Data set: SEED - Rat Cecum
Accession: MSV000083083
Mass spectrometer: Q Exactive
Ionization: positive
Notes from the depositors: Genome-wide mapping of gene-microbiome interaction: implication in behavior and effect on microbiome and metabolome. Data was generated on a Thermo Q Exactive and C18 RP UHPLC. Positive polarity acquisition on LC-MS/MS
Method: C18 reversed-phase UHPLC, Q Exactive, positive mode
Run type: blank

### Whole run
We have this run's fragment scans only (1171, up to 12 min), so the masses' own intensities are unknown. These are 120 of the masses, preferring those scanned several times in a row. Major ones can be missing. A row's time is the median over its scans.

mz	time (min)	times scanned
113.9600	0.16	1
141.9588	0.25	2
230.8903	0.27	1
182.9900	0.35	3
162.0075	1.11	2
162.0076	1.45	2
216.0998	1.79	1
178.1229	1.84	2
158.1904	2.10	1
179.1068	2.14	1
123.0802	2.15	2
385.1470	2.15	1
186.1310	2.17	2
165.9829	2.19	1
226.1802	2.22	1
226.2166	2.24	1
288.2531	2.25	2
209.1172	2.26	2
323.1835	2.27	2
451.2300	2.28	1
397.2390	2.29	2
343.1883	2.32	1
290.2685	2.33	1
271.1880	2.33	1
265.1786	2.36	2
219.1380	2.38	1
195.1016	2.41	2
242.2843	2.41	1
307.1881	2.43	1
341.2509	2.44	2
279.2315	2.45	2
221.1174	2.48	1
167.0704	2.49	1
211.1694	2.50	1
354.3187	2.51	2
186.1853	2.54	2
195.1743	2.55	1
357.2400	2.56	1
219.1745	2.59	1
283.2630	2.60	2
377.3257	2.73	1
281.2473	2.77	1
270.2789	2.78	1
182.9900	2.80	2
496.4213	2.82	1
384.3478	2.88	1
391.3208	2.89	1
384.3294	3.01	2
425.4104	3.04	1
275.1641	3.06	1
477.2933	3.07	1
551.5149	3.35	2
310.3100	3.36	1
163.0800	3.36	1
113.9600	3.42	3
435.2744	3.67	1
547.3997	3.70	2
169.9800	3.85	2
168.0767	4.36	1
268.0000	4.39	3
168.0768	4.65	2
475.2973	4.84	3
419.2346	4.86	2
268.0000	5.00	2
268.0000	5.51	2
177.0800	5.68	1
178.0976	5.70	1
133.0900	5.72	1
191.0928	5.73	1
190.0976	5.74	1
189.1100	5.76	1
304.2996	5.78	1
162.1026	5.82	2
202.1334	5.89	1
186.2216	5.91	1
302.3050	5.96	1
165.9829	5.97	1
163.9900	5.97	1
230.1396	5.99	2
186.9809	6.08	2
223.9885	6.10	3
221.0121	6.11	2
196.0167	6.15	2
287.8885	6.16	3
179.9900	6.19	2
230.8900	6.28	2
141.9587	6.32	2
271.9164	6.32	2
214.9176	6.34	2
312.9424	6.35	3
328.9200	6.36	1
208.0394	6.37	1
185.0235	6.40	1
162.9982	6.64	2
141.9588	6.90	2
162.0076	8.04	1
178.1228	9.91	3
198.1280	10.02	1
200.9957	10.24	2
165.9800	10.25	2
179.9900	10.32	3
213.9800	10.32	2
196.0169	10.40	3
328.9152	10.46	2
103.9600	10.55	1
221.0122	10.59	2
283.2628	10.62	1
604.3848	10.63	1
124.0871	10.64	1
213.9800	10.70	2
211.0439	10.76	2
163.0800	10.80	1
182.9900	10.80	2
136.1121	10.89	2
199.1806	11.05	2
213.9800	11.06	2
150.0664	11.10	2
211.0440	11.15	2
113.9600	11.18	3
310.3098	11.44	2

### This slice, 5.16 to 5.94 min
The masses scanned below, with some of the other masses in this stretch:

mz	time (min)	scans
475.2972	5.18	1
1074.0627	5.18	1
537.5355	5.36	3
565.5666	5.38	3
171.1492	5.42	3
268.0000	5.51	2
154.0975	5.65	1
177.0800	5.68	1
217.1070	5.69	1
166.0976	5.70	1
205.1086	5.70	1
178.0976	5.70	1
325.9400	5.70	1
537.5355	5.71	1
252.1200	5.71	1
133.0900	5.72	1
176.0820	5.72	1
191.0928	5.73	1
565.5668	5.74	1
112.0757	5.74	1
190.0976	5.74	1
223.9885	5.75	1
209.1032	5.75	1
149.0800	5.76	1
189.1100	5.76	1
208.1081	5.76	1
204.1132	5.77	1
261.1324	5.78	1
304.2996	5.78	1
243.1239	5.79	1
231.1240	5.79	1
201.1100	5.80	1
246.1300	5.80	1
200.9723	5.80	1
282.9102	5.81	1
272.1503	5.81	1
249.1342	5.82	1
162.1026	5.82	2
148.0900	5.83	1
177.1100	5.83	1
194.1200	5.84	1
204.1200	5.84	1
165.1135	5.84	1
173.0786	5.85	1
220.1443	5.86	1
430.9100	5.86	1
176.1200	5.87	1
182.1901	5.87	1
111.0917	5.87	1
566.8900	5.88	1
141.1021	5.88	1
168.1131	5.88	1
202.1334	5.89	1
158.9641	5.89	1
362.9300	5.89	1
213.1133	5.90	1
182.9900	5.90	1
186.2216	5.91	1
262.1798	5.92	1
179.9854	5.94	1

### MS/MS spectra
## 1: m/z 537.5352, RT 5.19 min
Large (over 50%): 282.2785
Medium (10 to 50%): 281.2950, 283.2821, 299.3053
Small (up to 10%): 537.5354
Ion C34H69N2O2+, likely [M+H]+ of C34H68N2O2; structure open. Class: Fatty Acyls.
Structure candidates for C34H68N2O2 [M+H]+, most likely first: 58% N-[2-(hexadecanoylamino)ethyl]hexadecanamide, CCCCCCCCCCCCCCCC(=O)NCCNC(=O)CCCCCCCCCCCCCCC; 42% something else
Annotated peaks: 281.2950 = C18H37N2+; 282.2785 = C18H36NO+; 299.3053 = C18H39N2O+; 537.5354 = C34H69N2O2+ precursor

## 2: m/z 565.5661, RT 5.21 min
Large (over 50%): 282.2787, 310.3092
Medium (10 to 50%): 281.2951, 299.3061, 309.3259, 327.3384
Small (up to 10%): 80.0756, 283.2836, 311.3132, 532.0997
Ion C36H73N2O2+, likely [M+H]+ of C36H72N2O2; structure open.
Structure candidates for C36H72N2O2 [M+H]+, most likely first: 56% N-[2-(hexadecanoylamino)ethyl]octadecanamide, CCCCCCCCCCCCCCCCCC(=O)NCCNC(=O)CCCCCCCCCCCCCCC; 44% something else
Annotated peaks: 281.2951 = C18H37N2+; 282.2787 = C18H36NO+; 299.3061 = C18H39N2O+; 309.3259 = C20H41N2+; 327.3384 = C20H43N2O+

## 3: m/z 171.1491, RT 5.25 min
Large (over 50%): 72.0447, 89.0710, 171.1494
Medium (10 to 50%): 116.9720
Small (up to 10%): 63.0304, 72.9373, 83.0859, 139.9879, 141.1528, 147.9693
Ion C9H19N2O+, likely [M+H]+ of C9H18N2O; structure open.
Structure candidates for C9H18N2O [M+H]+, most likely first: 46% 3-Cyclohexyl-1,1-dimethylurea, CN(C)C(=O)NC1CCCCC1; 54% something else
Annotated peaks: 72.0447 = C3H6NO+; 83.0859 = C6H11+; 89.0710 = C3H9N2O+; 171.1494 = C9H19N2O+ precursor

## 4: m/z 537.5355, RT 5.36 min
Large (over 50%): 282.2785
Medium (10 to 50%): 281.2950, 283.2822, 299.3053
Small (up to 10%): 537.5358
Ion C34H69N2O2+, likely [M+H]+ of C34H68N2O2; structure open.
Structure candidates for C34H68N2O2 [M+H]+, most likely first: 58% N-[2-(hexadecanoylamino)ethyl]hexadecanamide, CCCCCCCCCCCCCCCC(=O)NCCNC(=O)CCCCCCCCCCCCCCC; 42% something else
Annotated peaks: 281.2950 = C18H37N2+; 282.2785 = C18H36NO+; 299.3053 = C18H39N2O+; 537.5358 = C34H69N2O2+ precursor

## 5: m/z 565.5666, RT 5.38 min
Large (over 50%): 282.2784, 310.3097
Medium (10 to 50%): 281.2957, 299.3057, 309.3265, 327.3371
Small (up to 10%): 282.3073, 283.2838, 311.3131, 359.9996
Ion C36H73N2O2+, likely [M+H]+ of C36H72N2O2; structure open. Class: Fatty Acyls.
Structure candidates for C36H72N2O2 [M+H]+, most likely first: 56% N-[2-(hexadecanoylamino)ethyl]octadecanamide, CCCCCCCCCCCCCCCCCC(=O)NCCNC(=O)CCCCCCCCCCCCCCC; 44% something else
Annotated peaks: 281.2957 = C18H37N2+; 282.2784 = C18H36NO+; 299.3057 = C18H39N2O+; 309.3265 = C20H41N2+; 310.3097 = C20H40NO+; 327.3371 = C20H43N2O+

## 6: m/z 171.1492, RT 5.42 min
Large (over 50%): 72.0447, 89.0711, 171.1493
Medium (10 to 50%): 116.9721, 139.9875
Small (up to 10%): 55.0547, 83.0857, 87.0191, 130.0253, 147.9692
Ion C9H19N2O+, likely [M+H]+ of C9H18N2O; structure open.
Structure candidates for C9H18N2O [M+H]+, most likely first: 45% 3-Cyclohexyl-1,1-dimethylurea, CN(C)C(=O)NC1CCCCC1; 55% something else
Annotated peaks: 55.0547 = C4H7+; 72.0447 = C3H6NO+; 83.0857 = C6H11+; 89.0711 = C3H9N2O+; 171.1493 = C9H19N2O+ precursor

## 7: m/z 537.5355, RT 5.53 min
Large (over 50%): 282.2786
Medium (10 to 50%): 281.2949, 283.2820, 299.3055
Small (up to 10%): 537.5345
Ion C34H69N2O2+, likely [M+H]+ of C34H68N2O2; structure open. Class: Fatty Acyls.
Structure candidates for C34H68N2O2 [M+H]+, most likely first: 58% N-[2-(hexadecanoylamino)ethyl]hexadecanamide, CCCCCCCCCCCCCCCC(=O)NCCNC(=O)CCCCCCCCCCCCCCC; 42% something else
Annotated peaks: 281.2949 = C18H37N2+; 282.2786 = C18H36NO+; 299.3055 = C18H39N2O+; 537.5345 = C34H69N2O2+ precursor

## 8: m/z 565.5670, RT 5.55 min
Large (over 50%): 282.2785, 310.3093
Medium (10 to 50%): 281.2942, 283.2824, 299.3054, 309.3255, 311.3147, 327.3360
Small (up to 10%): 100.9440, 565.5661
Ion C36H73N2O2+, likely [M+H]+ of C36H72N2O2; structure open.
Structure candidates for C36H72N2O2 [M+H]+, most likely first: 56% N-[2-(hexadecanoylamino)ethyl]octadecanamide, CCCCCCCCCCCCCCCCCC(=O)NCCNC(=O)CCCCCCCCCCCCCCC; 44% something else
Annotated peaks: 281.2942 = C18H37N2+; 282.2785 = C18H36NO+; 299.3054 = C18H39N2O+; 309.3255 = C20H41N2+; 310.3093 = C20H40NO+; 327.3360 = C20H43N2O+; 565.5661 = C36H73N2O2+ precursor

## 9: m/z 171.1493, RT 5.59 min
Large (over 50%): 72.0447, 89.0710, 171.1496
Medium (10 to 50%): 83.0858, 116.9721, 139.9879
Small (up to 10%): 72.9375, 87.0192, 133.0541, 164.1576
Ion C9H19N2O+, likely [M+H]+ of C9H18N2O; structure open.
Structure candidates for C9H18N2O [M+H]+, most likely first: 45% 3-Cyclohexyl-1,1-dimethylurea, CN(C)C(=O)NC1CCCCC1; 55% something else
Annotated peaks: 72.0447 = C3H6NO+; 83.0858 = C6H11+; 89.0710 = C3H9N2O+; 171.1496 = C9H19N2O+ precursor

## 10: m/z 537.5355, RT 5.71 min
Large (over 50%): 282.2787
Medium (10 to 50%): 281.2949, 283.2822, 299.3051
Ion C34H69N2O2+, likely [M+H]+ of C34H68N2O2; structure open. Class: Fatty Acyls.
Structure candidates for C34H68N2O2 [M+H]+, most likely first: 58% N-[2-(hexadecanoylamino)ethyl]hexadecanamide, CCCCCCCCCCCCCCCC(=O)NCCNC(=O)CCCCCCCCCCCCCCC; 42% something else
Annotated peaks: 281.2949 = C18H37N2+; 282.2787 = C18H36NO+; 299.3051 = C18H39N2O+

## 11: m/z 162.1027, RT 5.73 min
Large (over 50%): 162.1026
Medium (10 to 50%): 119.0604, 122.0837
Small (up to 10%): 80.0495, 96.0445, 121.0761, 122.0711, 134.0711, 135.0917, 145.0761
The ion is C9H12N3+.
Annotated peaks: 80.0495 = C5H6N+; 119.0604 = C7H7N2+; 121.0761 = C7H9N2+; 122.0711 = C6H8N3+; 122.0837 = C7H10N2+•; 134.0711 = C7H8N3+; 135.0917 = C8H11N2+; 145.0761 = C9H9N2+; 162.1026 = C9H12N3+ precursor

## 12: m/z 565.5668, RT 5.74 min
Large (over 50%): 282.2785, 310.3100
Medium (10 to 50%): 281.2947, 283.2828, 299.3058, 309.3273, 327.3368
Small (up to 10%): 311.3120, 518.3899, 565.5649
Ion C36H73N2O2+, likely [M+H]+ of C36H72N2O2; structure open. Class: Fatty Acyls.
Structure candidates for C36H72N2O2 [M+H]+, most likely first: 56% N-[2-(hexadecanoylamino)ethyl]octadecanamide, CCCCCCCCCCCCCCCCCC(=O)NCCNC(=O)CCCCCCCCCCCCCCC; 44% something else
Annotated peaks: 281.2947 = C18H37N2+; 282.2785 = C18H36NO+; 299.3058 = C18H39N2O+; 309.3273 = C20H41N2+; 310.3100 = C20H40NO+; 327.3368 = C20H43N2O+; 565.5649 = C36H73N2O2+ precursor

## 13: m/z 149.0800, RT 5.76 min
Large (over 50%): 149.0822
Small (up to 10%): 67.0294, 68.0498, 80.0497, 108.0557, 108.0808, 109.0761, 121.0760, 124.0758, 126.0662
Not annotated.

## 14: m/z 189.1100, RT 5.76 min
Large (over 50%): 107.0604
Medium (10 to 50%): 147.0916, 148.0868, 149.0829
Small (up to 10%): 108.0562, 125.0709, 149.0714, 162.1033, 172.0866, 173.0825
No confident match or formula.

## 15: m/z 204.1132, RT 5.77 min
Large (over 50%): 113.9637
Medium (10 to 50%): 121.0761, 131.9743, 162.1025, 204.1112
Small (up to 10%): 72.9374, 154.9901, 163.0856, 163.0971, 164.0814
Best ion formula, uncertain: C11H14N3O+. This spectrum alone may not be enough to confirm it. Much of the strong signal is not assigned to this ion.

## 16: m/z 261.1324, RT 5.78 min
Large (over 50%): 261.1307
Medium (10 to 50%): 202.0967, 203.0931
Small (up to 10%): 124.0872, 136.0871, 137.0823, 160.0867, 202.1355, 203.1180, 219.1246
No confident match or formula.

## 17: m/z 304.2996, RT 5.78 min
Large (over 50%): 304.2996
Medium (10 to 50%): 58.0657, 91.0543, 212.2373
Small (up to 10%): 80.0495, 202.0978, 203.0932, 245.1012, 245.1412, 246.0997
Tentatively Benzododecinium, CCCCCCCCCCCC[N+](C)(C)Cc1ccccc1 or a related isomer (C21H38N, [M]+).
Annotated peaks: 58.0657 = C3H8N+; 80.0495 = C5H6N+; 91.0543 = C7H7+; 212.2373 = C14H30N+; 304.2996 = C21H38N+ precursor

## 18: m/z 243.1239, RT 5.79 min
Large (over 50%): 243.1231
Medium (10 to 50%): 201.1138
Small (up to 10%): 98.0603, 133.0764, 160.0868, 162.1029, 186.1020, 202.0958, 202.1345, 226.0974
Best ion formula, uncertain: C13H15N4O+.
Annotated peaks: 98.0603 = C5H8NO+; 133.0764 = C8H9N2+; 160.0868 = C9H10N3+; 162.1029 = C9H12N3+; 186.1020 = C11H12N3+; 201.1138 = C11H13N4+; 226.0974 = C13H12N3O+; 243.1231 = C13H15N4O+ precursor

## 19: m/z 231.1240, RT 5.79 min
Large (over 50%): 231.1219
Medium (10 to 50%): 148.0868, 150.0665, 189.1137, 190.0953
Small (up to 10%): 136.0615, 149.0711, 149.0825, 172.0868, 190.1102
Neutral losses: C2H2O to 189.1137.

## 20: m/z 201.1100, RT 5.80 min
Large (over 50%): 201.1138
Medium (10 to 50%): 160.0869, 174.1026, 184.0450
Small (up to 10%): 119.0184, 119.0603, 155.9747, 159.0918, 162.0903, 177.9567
Not annotated.

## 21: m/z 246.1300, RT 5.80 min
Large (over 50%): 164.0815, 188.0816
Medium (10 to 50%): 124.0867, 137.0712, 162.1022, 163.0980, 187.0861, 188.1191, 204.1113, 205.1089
No confident match or formula.

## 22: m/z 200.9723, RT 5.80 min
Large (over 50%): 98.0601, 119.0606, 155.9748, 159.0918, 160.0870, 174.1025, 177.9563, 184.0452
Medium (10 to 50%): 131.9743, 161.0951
Likely inorganic or metal-containing ion. A better scan would help confirm this.

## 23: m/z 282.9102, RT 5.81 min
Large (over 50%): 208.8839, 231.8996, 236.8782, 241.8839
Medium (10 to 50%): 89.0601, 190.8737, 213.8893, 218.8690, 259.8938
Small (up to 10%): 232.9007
Likely inorganic or metal-containing ion.

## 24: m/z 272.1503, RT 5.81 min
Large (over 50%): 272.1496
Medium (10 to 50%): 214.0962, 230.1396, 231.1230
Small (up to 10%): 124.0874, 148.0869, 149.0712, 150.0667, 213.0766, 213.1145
The ion is C14H18N5O+. Another ion of the same compound would help confirm this.

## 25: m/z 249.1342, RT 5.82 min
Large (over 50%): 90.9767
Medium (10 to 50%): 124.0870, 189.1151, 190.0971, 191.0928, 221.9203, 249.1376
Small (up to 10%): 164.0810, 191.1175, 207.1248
The ion is C12H17N4O2+. Another ion of the same compound would help confirm this.

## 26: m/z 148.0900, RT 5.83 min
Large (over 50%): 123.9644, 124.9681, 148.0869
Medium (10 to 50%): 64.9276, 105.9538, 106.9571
Likely inorganic or metal-containing ion.

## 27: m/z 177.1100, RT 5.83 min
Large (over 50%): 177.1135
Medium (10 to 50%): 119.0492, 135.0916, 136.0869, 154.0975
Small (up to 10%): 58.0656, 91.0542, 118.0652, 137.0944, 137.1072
Unknown.

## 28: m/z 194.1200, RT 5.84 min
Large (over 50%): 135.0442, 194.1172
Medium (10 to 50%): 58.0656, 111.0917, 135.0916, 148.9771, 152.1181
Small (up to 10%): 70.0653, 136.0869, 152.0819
Not annotated.

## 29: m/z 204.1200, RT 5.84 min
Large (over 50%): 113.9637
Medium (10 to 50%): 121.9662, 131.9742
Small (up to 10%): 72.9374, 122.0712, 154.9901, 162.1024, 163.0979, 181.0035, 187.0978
No annotation.

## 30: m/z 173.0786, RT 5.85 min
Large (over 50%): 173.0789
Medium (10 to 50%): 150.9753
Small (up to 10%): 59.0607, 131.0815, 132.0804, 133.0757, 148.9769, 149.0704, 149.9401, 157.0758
Likely inorganic or metal-containing ion. A better scan would help confirm this.

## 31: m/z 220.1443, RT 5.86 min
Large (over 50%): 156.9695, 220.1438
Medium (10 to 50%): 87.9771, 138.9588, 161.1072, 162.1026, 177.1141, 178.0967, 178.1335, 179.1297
Best ion formula, uncertain: C12H18N3O+. Another ion of the same compound would help confirm this.
Annotated peaks: 161.1072 = C10H13N2+; 162.1026 = C9H12N3+; 178.0967 = C9H12N3O+; 178.1335 = C10H16N3+; 179.1297 = C11H17NO+•; 220.1438 = C12H18N3O+ precursor

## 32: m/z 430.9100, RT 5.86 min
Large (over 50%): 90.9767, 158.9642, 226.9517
Likely salt cluster ion.

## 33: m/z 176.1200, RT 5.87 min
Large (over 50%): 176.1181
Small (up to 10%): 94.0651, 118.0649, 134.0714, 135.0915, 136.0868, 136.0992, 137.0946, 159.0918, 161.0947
Likely inorganic or metal-containing ion. A better scan would help confirm this.

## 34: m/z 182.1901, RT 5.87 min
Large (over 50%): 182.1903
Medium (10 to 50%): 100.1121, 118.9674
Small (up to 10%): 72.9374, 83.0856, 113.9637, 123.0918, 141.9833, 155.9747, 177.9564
The ion is C12H24N+.

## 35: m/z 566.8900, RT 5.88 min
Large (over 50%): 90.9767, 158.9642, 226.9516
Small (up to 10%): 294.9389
Likely salt cluster ion.

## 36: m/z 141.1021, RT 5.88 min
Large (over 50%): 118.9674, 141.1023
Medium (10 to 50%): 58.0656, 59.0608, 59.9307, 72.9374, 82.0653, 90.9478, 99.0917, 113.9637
The ion is C7H13N2O+. A better scan would help confirm this.

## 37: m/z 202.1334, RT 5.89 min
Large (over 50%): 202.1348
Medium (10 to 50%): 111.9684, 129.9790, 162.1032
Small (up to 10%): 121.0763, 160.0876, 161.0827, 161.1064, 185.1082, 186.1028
Best ion formula, uncertain: C12H16N3+.

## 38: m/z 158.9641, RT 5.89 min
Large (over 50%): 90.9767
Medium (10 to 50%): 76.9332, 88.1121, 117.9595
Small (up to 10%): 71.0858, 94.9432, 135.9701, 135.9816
Likely salt cluster ion.

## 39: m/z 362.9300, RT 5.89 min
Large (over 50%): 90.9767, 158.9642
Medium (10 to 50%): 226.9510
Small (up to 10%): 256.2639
Likely salt cluster ion.

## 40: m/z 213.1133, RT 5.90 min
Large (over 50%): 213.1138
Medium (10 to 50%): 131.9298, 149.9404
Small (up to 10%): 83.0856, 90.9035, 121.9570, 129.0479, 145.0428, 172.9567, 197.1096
Likely inorganic or metal-containing ion.

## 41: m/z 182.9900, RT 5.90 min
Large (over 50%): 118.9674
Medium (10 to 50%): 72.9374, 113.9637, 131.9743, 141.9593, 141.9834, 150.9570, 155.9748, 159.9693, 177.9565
Likely inorganic or metal-containing ion.

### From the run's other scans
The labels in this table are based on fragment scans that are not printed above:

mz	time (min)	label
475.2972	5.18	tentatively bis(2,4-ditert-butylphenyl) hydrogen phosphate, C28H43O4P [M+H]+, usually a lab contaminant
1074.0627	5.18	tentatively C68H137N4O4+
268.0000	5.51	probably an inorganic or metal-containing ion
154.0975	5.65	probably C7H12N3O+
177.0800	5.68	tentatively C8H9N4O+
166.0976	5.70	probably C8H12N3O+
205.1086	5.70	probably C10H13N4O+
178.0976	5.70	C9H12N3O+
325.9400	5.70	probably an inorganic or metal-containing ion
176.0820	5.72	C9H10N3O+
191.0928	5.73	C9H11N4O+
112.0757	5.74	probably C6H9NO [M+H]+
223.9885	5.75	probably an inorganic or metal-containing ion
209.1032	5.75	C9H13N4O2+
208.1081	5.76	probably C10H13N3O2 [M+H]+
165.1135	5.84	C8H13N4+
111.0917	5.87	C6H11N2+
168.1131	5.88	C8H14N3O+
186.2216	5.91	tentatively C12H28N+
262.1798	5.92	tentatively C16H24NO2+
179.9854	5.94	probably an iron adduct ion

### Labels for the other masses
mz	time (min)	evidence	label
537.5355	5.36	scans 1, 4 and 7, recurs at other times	probably C34H68N2O2 [M+H]+ (perhaps background, or a peak's tail)
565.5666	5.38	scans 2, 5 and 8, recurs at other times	probably C36H72N2O2 [M+H]+ (perhaps background, or a peak's tail)
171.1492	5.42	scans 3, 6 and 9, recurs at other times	probably C9H18N2O [M+H]+ (perhaps background, or a peak's tail)
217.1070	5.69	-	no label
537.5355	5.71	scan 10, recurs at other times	probably C34H68N2O2 [M+H]+ (perhaps background, or a peak's tail)
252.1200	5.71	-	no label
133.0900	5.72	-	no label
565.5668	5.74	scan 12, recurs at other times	probably C36H72N2O2 [M+H]+ (perhaps background, or a peak's tail)
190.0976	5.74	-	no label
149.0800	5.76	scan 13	no label
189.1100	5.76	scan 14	no label
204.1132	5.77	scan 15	tentatively C11H14N3O+ (the spectrum may be mixed)
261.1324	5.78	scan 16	no label
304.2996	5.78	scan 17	tentatively Benzododecinium or an isomer, C21H38N [M]+, usually a lab contaminant
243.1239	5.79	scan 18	tentatively C13H15N4O+
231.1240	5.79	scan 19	no label
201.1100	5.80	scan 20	no label
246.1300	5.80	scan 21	no label
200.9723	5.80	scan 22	probably an inorganic or metal-containing ion
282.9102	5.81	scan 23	probably an inorganic or metal-containing ion
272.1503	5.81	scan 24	probably C14H18N5O+
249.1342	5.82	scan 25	probably C12H17N4O2+
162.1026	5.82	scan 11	C9H12N3+
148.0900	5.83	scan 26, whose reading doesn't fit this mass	no label
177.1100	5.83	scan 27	no label
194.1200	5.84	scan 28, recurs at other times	no label (perhaps background, or a peak's tail)
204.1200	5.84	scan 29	no label
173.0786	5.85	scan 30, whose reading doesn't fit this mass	no label
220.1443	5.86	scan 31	tentatively C12H18N3O+
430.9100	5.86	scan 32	probably a salt cluster ion
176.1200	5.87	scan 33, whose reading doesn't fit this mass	no label
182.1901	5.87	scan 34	probably C12H24N+
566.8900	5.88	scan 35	probably a salt cluster ion
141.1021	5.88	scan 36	probably C7H13N2O+
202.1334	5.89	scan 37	tentatively C12H16N3+
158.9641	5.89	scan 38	probably a salt cluster ion
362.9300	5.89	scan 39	probably a salt cluster ion
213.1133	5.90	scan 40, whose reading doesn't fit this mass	no label
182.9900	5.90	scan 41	probably an inorganic or metal-containing ion